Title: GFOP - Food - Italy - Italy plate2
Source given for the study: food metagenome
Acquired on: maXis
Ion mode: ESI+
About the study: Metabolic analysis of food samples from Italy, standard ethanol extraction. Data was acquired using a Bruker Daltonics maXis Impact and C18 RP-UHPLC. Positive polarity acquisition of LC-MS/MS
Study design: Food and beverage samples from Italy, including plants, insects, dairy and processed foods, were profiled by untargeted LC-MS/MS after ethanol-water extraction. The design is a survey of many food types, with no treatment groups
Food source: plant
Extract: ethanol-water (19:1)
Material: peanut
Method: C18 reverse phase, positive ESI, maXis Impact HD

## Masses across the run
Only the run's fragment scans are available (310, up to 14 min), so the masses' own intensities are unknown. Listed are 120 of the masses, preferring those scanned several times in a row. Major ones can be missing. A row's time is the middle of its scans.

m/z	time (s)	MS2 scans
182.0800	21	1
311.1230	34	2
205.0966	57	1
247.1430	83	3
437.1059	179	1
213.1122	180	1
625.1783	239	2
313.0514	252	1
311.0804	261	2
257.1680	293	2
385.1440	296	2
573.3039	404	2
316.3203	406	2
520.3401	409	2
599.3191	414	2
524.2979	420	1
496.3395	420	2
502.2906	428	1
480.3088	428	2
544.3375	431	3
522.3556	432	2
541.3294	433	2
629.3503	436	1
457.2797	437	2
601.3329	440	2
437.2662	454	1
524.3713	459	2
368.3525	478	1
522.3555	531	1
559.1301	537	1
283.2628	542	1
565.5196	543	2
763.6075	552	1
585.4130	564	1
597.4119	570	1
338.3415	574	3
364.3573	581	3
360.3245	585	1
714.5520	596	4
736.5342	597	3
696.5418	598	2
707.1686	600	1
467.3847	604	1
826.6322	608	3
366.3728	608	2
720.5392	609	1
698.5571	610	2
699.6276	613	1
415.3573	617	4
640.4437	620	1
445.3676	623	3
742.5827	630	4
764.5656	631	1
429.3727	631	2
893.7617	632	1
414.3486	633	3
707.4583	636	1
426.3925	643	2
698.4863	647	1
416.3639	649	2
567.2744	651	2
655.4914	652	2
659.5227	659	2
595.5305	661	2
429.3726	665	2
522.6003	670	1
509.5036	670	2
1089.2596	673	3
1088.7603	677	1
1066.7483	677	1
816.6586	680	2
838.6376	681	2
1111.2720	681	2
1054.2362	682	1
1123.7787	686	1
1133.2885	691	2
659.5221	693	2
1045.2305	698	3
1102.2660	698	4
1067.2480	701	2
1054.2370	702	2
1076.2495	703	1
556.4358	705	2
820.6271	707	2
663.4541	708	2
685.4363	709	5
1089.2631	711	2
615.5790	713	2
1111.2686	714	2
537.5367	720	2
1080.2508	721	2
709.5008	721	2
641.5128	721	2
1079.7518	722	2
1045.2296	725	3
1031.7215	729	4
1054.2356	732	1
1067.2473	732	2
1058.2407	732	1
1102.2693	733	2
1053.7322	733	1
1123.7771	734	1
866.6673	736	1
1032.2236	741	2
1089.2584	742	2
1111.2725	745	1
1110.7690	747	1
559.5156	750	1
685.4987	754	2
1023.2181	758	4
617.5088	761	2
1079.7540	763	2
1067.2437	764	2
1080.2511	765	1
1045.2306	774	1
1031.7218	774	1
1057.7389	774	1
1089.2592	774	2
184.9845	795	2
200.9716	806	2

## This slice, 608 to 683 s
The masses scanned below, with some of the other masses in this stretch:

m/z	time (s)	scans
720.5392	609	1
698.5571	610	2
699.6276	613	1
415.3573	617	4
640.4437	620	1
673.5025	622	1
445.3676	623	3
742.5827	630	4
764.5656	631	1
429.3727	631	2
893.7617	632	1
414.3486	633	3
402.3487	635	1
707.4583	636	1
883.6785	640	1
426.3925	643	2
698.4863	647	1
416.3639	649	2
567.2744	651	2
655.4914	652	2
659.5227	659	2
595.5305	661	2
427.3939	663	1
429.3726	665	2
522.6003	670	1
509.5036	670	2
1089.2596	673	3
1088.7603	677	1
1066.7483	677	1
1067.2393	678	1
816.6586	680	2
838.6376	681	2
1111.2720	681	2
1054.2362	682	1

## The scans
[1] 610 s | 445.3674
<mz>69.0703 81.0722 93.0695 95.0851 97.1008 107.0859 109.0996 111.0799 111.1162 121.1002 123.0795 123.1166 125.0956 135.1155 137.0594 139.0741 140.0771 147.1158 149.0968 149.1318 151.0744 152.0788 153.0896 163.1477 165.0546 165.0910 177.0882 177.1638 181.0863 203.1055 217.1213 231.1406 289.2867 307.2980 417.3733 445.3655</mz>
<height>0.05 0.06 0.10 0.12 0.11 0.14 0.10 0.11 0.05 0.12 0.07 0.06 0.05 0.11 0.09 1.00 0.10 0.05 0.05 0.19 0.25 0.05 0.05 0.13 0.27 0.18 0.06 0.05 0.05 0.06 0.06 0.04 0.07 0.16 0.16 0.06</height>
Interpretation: The ion is C29H49O3+. Estimated probability 0.98.
Annotated peaks: m/z 69.0703 C5H9+ | m/z 93.0695 C7H9+ | m/z 95.0851 C7H11+ | m/z 97.1008 C7H13+ | m/z 107.0859 C8H11+ | m/z 109.0996 C8H13+ | m/z 111.0799 C7H11O+ | m/z 111.1162 C8H15+ | m/z 121.1002 C9H13+ | m/z 123.0795 C8H11O+ | m/z 123.1166 C9H15+ | m/z 125.0956 C8H13O+ | m/z 135.1155 C10H15+ | m/z 137.0594 C8H9O2+ | m/z 139.0741 C8H11O2+ | m/z 147.1158 C11H15+ | m/z 149.1318 C11H17+ | m/z 151.0744 C9H11O2+ | m/z 153.0896 C9H13O2+ | m/z 163.1477 C12H19+ | m/z 165.0546 C9H9O3+ | m/z 165.0910 C10H13O2+ | m/z 177.1638 C13H21+ | m/z 203.1055 C13H15O2+ | m/z 217.1213 C14H17O2+ | m/z 289.2867 C21H37+ | m/z 307.2980 C21H39O+ | m/z 445.3655 C29H49O3+ (precursor)

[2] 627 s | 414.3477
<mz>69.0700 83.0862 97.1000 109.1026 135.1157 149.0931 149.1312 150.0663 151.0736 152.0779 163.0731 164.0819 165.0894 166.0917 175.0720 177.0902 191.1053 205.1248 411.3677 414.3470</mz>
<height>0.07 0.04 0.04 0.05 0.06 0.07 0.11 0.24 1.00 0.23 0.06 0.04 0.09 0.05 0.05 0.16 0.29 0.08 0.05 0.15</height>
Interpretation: Ranked ion formulas (unconfirmed): C26H44N3O+ 0.55. If right, neutral C26H43N3O, [M+H]+. Assuming C26H44N3O+: fragment formulas: 164.0819 C8H10N3O+, 150.0663 C7H8N3O+, 149.1312 C11H17+, 135.1157 C10H15+, 97.1000 C7H13+, 69.0700 C5H9+. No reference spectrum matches.

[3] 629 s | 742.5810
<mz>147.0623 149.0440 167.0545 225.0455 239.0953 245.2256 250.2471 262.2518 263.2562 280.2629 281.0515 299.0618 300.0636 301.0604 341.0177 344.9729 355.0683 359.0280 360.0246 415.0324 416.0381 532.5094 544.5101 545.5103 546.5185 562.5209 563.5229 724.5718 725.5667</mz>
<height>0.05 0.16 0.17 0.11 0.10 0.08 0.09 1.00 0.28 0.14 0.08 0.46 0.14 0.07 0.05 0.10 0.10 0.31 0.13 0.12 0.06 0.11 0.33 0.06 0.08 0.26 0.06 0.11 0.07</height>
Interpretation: C42H80NO9+; most likely C42H79NO9 as [M+H]+. No structure assigned.

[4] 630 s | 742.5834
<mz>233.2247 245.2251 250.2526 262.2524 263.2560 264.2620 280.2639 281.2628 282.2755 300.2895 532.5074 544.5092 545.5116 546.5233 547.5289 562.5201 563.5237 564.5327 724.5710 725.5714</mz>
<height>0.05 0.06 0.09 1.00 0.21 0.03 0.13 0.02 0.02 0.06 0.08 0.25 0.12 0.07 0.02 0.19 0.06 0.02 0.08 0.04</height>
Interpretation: C42H80NO9+; most likely C42H79NO9 as [M+H]+. No structure assigned. Estimated probability 1.00. Class: Sphingolipids.
Annotated peaks: m/z 233.2247 C17H29+ | m/z 245.2251 C18H29+ | m/z 250.2526 C17H32N+ | m/z 262.2524 C18H32N+ | m/z 300.2895 C18H38NO2+ | m/z 532.5074 C35H66NO2+ | m/z 544.5092 C36H66NO2+ | m/z 546.5233 C36H68NO2+ | m/z 724.5710 C42H78NO8+ (H2O lost)

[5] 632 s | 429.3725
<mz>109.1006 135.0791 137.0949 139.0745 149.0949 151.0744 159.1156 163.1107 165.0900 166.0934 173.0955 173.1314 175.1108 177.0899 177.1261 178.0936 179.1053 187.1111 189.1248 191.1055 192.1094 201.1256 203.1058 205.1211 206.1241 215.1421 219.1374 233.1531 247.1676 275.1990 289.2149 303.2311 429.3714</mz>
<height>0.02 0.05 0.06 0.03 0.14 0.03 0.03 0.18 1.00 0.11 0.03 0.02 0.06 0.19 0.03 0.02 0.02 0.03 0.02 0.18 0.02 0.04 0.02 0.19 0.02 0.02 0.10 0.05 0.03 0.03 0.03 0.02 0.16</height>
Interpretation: The ion is C29H49O2+. Estimated probability 0.99. Class: Prenol lipids.
Possible structures (probability): Cc1c(C)c2c(c(C)c1O)C=CC(C)(CCCC(C)CCCC(C)CCCC(C)C)O2 as [M+H]+ 0.12 | Tocopherylquinone, CC1=C(C)C(=O)C(CCC(C)(O)CCCC(C)CCCC(C)CCCC(C)C)=C(C)C1=O as [M+H-H2O]+ 0.09 | Cc1c(C)c2c(c(C)c1O)CCC(C)(CCCC(C)CCCC(C)CCCC(C)(C)O)O2 as [M+H-H2O]+ 0.04 | 13-hydroxy-alpha-tocopherol, Cc1c(C)c2c(c(C)c1O)CCC(C)(CCCC(C)CCCC(C)CCCC(C)CO)O2 as [M+H-H2O]+ 0.03 | other 0.72
Annotated peaks: m/z 135.0791 C9H11O+ | m/z 137.0949 C9H13O+ | m/z 149.0949 C10H13O+ | m/z 163.1107 C11H15O+ | m/z 165.0900 C10H13O2+ | m/z 175.1108 C12H15O+ | m/z 177.0899 C11H13O2+ | m/z 191.1055 C12H15O2+ | m/z 205.1211 C13H17O2+ | m/z 219.1374 C14H19O2+ | m/z 233.1531 C15H21O2+ | m/z 429.3714 C29H49O2+ (precursor)

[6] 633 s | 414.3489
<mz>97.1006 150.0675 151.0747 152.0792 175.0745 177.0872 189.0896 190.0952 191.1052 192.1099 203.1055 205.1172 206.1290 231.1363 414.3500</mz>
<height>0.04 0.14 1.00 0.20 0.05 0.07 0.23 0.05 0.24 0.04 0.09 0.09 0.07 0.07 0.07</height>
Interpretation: Ranked ion formulas (unconfirmed): C24H49NO2P+ 0.12. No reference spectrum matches.

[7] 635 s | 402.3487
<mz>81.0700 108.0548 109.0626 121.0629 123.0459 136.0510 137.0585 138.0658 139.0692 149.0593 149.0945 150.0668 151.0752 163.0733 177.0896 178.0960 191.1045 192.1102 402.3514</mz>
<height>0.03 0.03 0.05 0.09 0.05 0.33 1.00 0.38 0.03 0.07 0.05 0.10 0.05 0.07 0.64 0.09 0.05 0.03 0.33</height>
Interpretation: Ranked ion formulas (unconfirmed): C25H44N3O+ 0.23; C23H49NO2P+ 0.09. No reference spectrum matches.

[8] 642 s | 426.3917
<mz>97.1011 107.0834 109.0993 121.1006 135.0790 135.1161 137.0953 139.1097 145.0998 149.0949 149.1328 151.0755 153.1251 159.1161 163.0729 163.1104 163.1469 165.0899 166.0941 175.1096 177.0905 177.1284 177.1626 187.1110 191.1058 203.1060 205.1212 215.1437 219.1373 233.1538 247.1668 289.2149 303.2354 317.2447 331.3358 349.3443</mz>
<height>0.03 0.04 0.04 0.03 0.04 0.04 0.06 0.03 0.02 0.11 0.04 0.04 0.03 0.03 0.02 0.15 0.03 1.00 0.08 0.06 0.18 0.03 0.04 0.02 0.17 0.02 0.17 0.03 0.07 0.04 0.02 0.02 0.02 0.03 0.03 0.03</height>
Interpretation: Ranked ion formulas (unconfirmed): C26H52NO3+ 0.50. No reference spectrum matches.

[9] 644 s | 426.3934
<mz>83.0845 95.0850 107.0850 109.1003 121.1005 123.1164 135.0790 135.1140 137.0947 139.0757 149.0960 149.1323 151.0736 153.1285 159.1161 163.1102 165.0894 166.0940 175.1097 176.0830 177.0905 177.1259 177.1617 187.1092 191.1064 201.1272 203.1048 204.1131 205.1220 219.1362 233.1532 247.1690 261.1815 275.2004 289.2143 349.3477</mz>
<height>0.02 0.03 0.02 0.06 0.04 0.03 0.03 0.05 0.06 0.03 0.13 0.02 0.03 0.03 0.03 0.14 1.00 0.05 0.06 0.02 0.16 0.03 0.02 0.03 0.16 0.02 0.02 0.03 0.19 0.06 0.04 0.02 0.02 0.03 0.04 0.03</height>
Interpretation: Ranked ion formulas (unconfirmed): C26H52NO3+ 0.85. If right, neutral C26H51NO3, [M+H]+. Assuming C26H52NO3+: fragment formulas: 175.1097 C12H15O+, 165.0894 C10H13O2+, 163.1102 C11H15O+, 149.0960 C10H13O+, 137.0947 C9H13O+, 109.1003 C8H13+. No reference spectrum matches.

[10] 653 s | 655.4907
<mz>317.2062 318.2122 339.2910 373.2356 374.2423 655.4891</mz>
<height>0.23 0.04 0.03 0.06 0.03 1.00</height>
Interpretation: Best ion formula, uncertain: C39H68NaO6+.
Annotated peaks: m/z 317.2062 C18H30NaO3+ | m/z 373.2356 C23H33O4+ | m/z 655.4891 C39H68NaO6+ (precursor)

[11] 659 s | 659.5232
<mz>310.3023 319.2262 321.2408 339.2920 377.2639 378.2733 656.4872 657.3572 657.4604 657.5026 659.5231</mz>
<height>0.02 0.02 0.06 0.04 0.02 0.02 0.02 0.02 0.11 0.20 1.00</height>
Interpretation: The ion is C39H72NaO6+.

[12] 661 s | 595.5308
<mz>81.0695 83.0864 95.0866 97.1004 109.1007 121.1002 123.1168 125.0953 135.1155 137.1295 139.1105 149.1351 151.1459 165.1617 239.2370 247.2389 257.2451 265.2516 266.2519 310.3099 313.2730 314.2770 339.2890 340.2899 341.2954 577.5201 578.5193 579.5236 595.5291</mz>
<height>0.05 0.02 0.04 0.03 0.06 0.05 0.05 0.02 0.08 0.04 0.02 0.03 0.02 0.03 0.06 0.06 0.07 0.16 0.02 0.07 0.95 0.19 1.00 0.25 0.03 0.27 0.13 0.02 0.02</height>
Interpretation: Best ion formula, uncertain: C37H71O5+.
Annotated peaks: m/z 81.0695 C6H9+ | m/z 109.1007 C8H13+ | m/z 121.1002 C9H13+ | m/z 123.1168 C9H15+ | m/z 135.1155 C10H15+ | m/z 239.2370 C16H31O+ | m/z 247.2389 C18H31+ | m/z 257.2451 C16H33O2+ | m/z 265.2516 C18H33O+ | m/z 313.2730 C19H37O3+ | m/z 339.2890 C21H39O3+ | m/z 595.5291 C37H71O5+ (precursor)

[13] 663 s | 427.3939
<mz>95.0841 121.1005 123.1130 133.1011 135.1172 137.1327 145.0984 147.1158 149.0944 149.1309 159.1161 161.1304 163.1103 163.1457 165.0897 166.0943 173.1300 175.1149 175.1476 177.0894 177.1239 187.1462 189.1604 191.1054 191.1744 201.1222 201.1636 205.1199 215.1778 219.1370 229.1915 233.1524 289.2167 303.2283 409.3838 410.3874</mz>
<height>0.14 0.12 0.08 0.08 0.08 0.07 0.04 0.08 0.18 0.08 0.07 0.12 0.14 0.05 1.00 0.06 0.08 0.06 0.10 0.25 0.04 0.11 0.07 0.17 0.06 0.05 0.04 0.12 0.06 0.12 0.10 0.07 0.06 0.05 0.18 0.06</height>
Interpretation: C30H51O+; most likely C30H50O as [M+H]+. No structure assigned. Much of the strong signal is not assigned to this ion.

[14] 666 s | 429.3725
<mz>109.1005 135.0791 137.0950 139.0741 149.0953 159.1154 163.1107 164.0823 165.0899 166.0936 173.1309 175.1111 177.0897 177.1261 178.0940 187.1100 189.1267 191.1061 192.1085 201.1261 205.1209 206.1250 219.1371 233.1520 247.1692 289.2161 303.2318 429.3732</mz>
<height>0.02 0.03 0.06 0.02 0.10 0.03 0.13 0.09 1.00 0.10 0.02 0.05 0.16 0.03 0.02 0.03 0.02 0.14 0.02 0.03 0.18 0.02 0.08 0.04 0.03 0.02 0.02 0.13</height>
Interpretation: The ion is C29H49O2+. Estimated probability 0.99. Class: Prenol lipids.
Possible structures (probability): Cc1c(C)c2c(c(C)c1O)C=CC(C)(CCCC(C)CCCC(C)CCCC(C)C)O2 as [M+H]+ 0.12 | Tocopherylquinone, CC1=C(C)C(=O)C(CCC(C)(O)CCCC(C)CCCC(C)CCCC(C)C)=C(C)C1=O as [M+H-H2O]+ 0.09 | Cc1c(C)c2c(c(C)c1O)CCC(C)(CCCC(C)CCCC(C)CCCC(C)(C)O)O2 as [M+H-H2O]+ 0.04 | 13-hydroxy-alpha-tocopherol, Cc1c(C)c2c(c(C)c1O)CCC(C)(CCCC(C)CCCC(C)CCCC(C)CO)O2 as [M+H-H2O]+ 0.03 | other 0.72
Annotated peaks: m/z 137.0950 C9H13O+ | m/z 149.0953 C10H13O+ | m/z 163.1107 C11H15O+ | m/z 165.0899 C10H13O2+ | m/z 175.1111 C12H15O+ | m/z 177.0897 C11H13O2+ | m/z 191.1061 C12H15O2+ | m/z 205.1209 C13H17O2+ | m/z 219.1371 C14H19O2+ | m/z 233.1520 C15H21O2+ | m/z 429.3732 C29H49O2+ (precursor)

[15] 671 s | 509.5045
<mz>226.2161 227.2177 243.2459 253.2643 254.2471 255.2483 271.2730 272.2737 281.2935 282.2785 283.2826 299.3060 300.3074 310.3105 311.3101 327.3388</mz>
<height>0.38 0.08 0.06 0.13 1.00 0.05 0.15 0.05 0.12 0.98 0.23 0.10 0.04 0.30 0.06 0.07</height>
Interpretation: Tentatively N-[2-(tetradecanoylamino)ethyl]hexadecanamide, CCCCCCCCCCCCCCCC(=O)NCCNC(=O)CCCCCCCCCCCCC or a related isomer (C32H64N2O2, [M+H]+). Estimated probability 0.50. Class: Fatty Acyls.
Annotated peaks: m/z 226.2161 C14H28NO+ | m/z 254.2471 C16H32NO+ | m/z 271.2730 C16H35N2O+ | m/z 281.2935 C18H37N2+ | m/z 282.2785 C18H36NO+ | m/z 310.3105 C20H40NO+

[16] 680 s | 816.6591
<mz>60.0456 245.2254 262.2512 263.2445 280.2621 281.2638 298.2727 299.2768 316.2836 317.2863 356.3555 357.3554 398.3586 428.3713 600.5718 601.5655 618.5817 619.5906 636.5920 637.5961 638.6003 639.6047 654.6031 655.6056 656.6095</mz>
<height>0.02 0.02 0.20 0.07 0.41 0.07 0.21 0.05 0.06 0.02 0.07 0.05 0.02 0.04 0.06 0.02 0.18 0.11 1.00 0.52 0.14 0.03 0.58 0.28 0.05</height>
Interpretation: Tentatively the lipid HexCer 40:1;O4 (C46H89NO10, [M+H]+). This scan alone may not settle the call. Estimated probability 0.61.
Annotated peaks: m/z 262.2512 C18H32N+ | m/z 280.2621 C18H34NO+ | m/z 298.2727 C18H36NO2+ | m/z 316.2836 C18H38NO3+ | m/z 618.5817 C40H76NO3+ | m/z 636.5920 C40H78NO4+ | m/z 654.6031 C40H80NO5+

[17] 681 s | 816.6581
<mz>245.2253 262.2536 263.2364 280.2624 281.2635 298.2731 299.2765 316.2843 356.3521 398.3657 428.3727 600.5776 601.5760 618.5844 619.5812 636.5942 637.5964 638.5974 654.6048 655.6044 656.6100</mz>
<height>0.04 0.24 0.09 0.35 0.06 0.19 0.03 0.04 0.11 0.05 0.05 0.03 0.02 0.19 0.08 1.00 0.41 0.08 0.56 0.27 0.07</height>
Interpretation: The ion is C46H90NO10+.

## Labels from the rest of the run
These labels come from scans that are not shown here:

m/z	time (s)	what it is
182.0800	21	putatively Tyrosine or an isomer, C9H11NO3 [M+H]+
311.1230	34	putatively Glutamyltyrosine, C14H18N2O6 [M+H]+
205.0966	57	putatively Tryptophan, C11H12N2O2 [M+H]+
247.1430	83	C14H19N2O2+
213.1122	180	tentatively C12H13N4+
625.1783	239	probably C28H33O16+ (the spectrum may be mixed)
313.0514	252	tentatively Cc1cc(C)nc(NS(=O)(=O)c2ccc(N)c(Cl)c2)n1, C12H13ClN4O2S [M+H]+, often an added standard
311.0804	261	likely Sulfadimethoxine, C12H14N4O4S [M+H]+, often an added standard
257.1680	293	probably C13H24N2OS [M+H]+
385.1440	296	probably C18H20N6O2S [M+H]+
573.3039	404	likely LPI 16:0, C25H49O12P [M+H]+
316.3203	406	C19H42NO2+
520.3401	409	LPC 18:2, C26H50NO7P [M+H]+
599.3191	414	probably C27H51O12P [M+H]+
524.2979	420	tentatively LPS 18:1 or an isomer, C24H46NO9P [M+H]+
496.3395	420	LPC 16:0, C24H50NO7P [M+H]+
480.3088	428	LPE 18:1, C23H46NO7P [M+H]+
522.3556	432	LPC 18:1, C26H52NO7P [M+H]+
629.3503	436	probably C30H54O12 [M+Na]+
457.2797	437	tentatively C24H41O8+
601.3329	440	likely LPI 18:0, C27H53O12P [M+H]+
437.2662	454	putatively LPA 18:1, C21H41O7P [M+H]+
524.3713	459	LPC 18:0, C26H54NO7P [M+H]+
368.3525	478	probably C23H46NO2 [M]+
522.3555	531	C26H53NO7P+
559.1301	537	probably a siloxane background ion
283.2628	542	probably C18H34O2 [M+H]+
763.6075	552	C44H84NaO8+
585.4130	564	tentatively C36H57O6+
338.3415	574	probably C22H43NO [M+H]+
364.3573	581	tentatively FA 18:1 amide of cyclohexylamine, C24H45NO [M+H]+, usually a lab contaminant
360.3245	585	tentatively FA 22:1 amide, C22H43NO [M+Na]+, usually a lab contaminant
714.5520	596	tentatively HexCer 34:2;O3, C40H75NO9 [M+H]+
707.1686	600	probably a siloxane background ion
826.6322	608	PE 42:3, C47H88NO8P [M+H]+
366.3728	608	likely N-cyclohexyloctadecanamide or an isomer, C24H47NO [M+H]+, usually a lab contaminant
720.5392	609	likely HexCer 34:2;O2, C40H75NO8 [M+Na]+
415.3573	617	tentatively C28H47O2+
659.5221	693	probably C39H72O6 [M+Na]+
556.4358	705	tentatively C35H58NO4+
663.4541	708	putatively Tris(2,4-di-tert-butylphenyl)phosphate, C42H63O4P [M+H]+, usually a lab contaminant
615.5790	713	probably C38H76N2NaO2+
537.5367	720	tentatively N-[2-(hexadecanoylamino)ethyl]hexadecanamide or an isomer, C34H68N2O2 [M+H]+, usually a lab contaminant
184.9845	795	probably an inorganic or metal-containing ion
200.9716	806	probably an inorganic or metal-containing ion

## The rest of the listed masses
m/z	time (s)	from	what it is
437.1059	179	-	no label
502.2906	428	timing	probably [M+Na]+ of the molecule that gives 480.3088 (LPE 18:1)
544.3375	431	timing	probably [M+Na]+ of the molecule that gives 522.3556 (LPC 18:1)
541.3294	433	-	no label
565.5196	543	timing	probably [2M+H]+ of the molecule that gives 283.2628 (C18H34O2)
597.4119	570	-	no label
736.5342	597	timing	probably [M+Na]+ of the molecule that gives 714.5520 (tentatively HexCer 34:2;O3)
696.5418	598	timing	probably [M+H-H2O]+ of the molecule that gives 714.5520 (tentatively HexCer 34:2;O3)
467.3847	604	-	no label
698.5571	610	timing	probably [M+H]+ of the molecule that gives 720.5392 (likely HexCer 34:2;O2)
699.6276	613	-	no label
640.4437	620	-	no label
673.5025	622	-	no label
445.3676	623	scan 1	C29H49O3+
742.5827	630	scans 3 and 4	probably C42H79NO9 [M+H]+
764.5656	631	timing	probably [M+Na]+ of the molecule that gives 742.5827 (C42H79NO9)
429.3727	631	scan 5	C29H49O2+
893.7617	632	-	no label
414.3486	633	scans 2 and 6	no label
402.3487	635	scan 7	no label
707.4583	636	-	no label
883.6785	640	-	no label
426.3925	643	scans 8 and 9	no label
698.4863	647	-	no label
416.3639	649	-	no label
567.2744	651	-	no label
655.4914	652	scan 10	tentatively C39H68NaO6+
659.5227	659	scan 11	probably C39H72NaO6+
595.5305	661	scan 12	tentatively C37H71O5+
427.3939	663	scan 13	probably C30H50O [M+H]+ (the spectrum may be mixed)
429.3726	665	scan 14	C29H49O2+
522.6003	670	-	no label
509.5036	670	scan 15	tentatively N-[2-(tetradecanoylamino)ethyl]hexadecanamide or an isomer, C32H64N2O2 [M+H]+, usually a lab contaminant
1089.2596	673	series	likely an ethoxylated polymer, in a series 44.026 Da apart in neutral mass
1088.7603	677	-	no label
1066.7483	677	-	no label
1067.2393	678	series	likely an ethoxylated polymer, in a series 44.026 Da apart in neutral mass
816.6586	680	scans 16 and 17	tentatively HexCer 40:1;O4, C46H89NO10 [M+H]+
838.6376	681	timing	probably [M+Na]+ of the molecule that gives 816.6586 (tentatively HexCer 40:1;O4)
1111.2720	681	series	likely an ethoxylated polymer, in a series 44.026 Da apart in neutral mass
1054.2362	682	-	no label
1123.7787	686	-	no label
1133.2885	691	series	likely an ethoxylated polymer, in a series 44.026 Da apart in neutral mass
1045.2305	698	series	likely an ethoxylated polymer, in a series 44.026 Da apart in neutral mass
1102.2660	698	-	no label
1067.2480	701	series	likely an ethoxylated polymer, in a series 44.026 Da apart in neutral mass
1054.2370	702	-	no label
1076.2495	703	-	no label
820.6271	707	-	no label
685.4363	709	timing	probably [M+Na]+ of the molecule that gives 663.4541 (putatively Tris(2,4-di-tert-butylphenyl)phosphate), usually a lab contaminant
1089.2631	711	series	likely an ethoxylated polymer, in a series 44.026 Da apart in neutral mass
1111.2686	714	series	likely an ethoxylated polymer, in a series 44.026 Da apart in neutral mass
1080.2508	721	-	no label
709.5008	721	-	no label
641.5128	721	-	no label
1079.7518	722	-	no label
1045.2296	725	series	likely an ethoxylated polymer, in a series 44.026 Da apart in neutral mass
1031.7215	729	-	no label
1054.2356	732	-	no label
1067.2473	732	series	likely an ethoxylated polymer, in a series 44.026 Da apart in neutral mass
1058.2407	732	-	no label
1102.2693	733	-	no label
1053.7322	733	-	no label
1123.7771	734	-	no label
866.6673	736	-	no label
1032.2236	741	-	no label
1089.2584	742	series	likely an ethoxylated polymer, in a series 44.026 Da apart in neutral mass
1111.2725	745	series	likely an ethoxylated polymer, in a series 44.026 Da apart in neutral mass
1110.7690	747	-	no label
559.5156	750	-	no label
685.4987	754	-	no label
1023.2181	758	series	likely an ethoxylated polymer, in a series 44.026 Da apart in neutral mass
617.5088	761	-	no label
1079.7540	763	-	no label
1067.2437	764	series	likely an ethoxylated polymer, in a series 44.026 Da apart in neutral mass
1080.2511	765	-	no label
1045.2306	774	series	likely an ethoxylated polymer, in a series 44.026 Da apart in neutral mass
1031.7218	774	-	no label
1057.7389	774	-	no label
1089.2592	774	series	likely an ethoxylated polymer, in a series 44.026 Da apart in neutral mass

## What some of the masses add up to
- At 428 s, 2 masses probably come from one molecule, LPE 18:1 (C23H46NO7P): 480.3088 [M+H]+ and 502.2906 [M+Na]+.
- At 432 s, 2 masses probably come from one molecule, LPC 18:1 (C26H52NO7P): 522.3556 [M+H]+ and 544.3375 [M+Na]+.
- At 542 s, 2 masses probably come from one molecule, C18H34O2: 283.2628 [M+H]+ and 565.5196 [2M+H]+.
- At 596 s, 3 masses probably come from one molecule, tentatively HexCer 34:2;O3 (C40H75NO9): 714.5520 [M+H]+, 736.5342 [M+Na]+ and 696.5418 [M+H-H2O]+.
- At 609 s, 2 masses probably come from one molecule, likely HexCer 34:2;O2 (C40H75NO8): 720.5392 [M+Na]+ and 698.5571 [M+H]+.
- At 630 s, 2 masses probably come from one molecule, C42H79NO9: 742.5827 [M+H]+ and 764.5656 [M+Na]+.
- At 680 s, 2 masses probably come from one molecule, tentatively HexCer 40:1;O4 (C46H89NO10): 816.6586 [M+H]+ and 838.6376 [M+Na]+.
- At 708 s, 2 masses probably come from one molecule, putatively Tris(2,4-di-tert-butylphenyl)phosphate (C42H63O4P), usually a lab contaminant: 663.4541 [M+H]+ and 685.4363 [M+Na]+.